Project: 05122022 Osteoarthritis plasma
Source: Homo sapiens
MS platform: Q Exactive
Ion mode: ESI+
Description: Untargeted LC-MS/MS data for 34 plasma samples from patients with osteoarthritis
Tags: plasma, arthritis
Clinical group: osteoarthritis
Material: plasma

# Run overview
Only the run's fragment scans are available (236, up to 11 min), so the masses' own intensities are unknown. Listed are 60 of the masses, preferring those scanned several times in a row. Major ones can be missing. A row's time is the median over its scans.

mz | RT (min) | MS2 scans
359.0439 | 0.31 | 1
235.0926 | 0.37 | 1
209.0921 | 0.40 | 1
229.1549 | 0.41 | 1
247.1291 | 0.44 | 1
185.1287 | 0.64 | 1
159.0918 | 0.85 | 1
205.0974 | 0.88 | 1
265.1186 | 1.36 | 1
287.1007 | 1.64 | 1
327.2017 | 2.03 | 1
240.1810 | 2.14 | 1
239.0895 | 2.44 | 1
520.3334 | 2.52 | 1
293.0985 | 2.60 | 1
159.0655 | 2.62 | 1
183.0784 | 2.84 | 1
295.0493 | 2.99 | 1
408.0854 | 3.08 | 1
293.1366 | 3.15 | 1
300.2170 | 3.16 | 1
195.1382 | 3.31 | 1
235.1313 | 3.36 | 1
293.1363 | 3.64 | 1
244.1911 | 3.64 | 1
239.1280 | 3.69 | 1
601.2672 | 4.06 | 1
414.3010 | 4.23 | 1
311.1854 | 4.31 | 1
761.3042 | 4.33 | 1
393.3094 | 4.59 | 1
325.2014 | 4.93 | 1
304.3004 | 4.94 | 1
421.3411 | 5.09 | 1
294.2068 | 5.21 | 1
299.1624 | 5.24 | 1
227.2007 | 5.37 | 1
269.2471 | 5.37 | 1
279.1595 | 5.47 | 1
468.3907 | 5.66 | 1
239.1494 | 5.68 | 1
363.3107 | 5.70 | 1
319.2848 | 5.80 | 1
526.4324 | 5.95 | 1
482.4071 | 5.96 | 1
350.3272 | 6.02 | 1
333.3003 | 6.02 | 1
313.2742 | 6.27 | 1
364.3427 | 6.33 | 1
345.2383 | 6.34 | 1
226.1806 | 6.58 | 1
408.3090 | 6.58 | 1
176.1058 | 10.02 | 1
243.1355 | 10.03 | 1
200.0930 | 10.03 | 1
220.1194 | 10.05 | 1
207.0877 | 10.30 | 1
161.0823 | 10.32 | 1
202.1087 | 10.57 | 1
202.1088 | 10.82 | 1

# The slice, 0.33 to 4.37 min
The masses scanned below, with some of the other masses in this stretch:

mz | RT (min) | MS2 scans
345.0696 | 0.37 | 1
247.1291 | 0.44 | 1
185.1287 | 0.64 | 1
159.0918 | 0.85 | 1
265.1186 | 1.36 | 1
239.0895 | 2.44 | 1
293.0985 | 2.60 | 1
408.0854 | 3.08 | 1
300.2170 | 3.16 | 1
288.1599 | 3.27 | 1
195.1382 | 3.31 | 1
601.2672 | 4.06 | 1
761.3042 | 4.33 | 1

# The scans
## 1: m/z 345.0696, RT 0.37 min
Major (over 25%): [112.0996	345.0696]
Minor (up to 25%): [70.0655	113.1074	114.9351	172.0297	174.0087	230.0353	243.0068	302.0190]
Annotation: C11H18KN2O8+; most likely C11H18N2O8 as [M+K]+. No structure assigned. Confidence 0.81. Likely class: Carboxylic acids and derivatives. This ion alone may not settle the call.

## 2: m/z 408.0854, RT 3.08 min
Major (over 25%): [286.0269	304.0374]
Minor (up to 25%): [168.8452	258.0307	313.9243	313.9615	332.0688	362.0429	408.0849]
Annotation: Losses from the precursor: C2H6O to 362.0429. Fragment formulas: 362.0429 C17H13ClNO6+, 332.0688 C17H15ClNO4+, 304.0374 C15H11ClNO4+, 286.0269 C15H9ClNO3+. [M+H]+ of C19H18ClNO7; best candidate, uncertain: CCOC(=O)c1c(COCC(=O)O)nc(C)c(C(=O)O)c1-c1ccccc1Cl. Confidence 0.69. Likely class: Benzene and substituted derivatives.
Possible structures for C19H18ClNO7 [M+H]+ (probability):
CCOC(=O)c1c(COCC(=O)O)nc(C)c(C(=O)O)c1-c1ccccc1Cl, p=69%
CCOC(=O)c1c(C)nc(CO)c(C(=O)OCC(=O)O)c1-c1ccccc1Cl (in silico), p=3%
something else, p=28%

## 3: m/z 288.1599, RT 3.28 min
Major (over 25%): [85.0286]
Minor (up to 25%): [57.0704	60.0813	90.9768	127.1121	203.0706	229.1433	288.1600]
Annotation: [M+H]+ of C17H21NO3; probably Feruperin, COc1cc(C=CC=CC(=O)N2CCCCC2)ccc1O or a near isomer. A better scan would help confirm this. Confidence 0.75.
Possible structures for C17H21NO3 [M+H]+ (probability):
Feruperin, COc1cc(C=CC=CC(=O)N2CCCCC2)ccc1O, p=43%
COc1ccc(C=CC=CC(=O)N2CCCCC2)cc1O (in silico), p=3%
something else, p=54%

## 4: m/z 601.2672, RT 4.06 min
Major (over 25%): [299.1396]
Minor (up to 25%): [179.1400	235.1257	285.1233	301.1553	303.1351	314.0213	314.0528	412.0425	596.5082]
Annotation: Fragments: 303.1351 C16H19N2O4+, 299.1396 C17H19N2O3+, 285.1233 C16H17N2O3+. C33H37N4O7+; most likely C33H36N4O7 as [M+H]+. No structure assigned. Confidence 0.90. Likely class: Tetrapyrroles and derivatives.

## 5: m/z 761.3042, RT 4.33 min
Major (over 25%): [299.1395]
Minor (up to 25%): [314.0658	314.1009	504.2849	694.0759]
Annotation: Fragments: 314.0658 C16H12NO6+, 299.1395 C17H19N2O3+. Tentatively C=CC1=C(C)C(=Cc2[nH]c(Cc3[nH]c(C=C4NC(=O)C(C)=C4C=C)c(C)c3CCC(=O)O)c(CCC(=O)OC3C(O)C(O)OC(C(=O)O)C3O)c2C)NC1=O or a related isomer (C39H44N4O12, [M+H]+). Confidence 0.51. Likely class: Tetrapyrroles and derivatives.

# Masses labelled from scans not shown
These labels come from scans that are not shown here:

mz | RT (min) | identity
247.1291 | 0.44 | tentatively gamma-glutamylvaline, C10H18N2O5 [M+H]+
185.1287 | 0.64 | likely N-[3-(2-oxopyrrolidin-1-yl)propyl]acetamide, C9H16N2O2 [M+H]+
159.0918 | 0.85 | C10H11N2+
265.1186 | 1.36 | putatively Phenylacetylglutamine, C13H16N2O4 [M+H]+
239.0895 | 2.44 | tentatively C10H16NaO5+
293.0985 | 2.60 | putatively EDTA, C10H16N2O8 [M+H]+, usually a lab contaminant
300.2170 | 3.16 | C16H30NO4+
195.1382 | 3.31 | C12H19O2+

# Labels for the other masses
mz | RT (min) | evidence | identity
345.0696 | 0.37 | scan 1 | probably C11H18N2O8 [M+K]+
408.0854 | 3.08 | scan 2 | tentatively CCOC(=O)c1c(COCC(=O)O)nc(C)c(C(=O)O)c1-c1ccccc1Cl, C19H18ClNO7 [M+H]+
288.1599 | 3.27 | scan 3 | likely Feruperin or an isomer, C17H21NO3 [M+H]+
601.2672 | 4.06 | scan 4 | probably C33H36N4O7 [M+H]+
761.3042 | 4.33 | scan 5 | tentatively C=CC1=C(C)C(=Cc2[nH]c(Cc3[nH]c(C=C4NC(=O)C(C)=C4C=C)c(C)c3CCC(=O)O)c(CCC(=O)OC3C(O)C(O)OC(C(=O)O)C3O)c2C)NC1=O or an isomer, C39H44N4O12 [M+H]+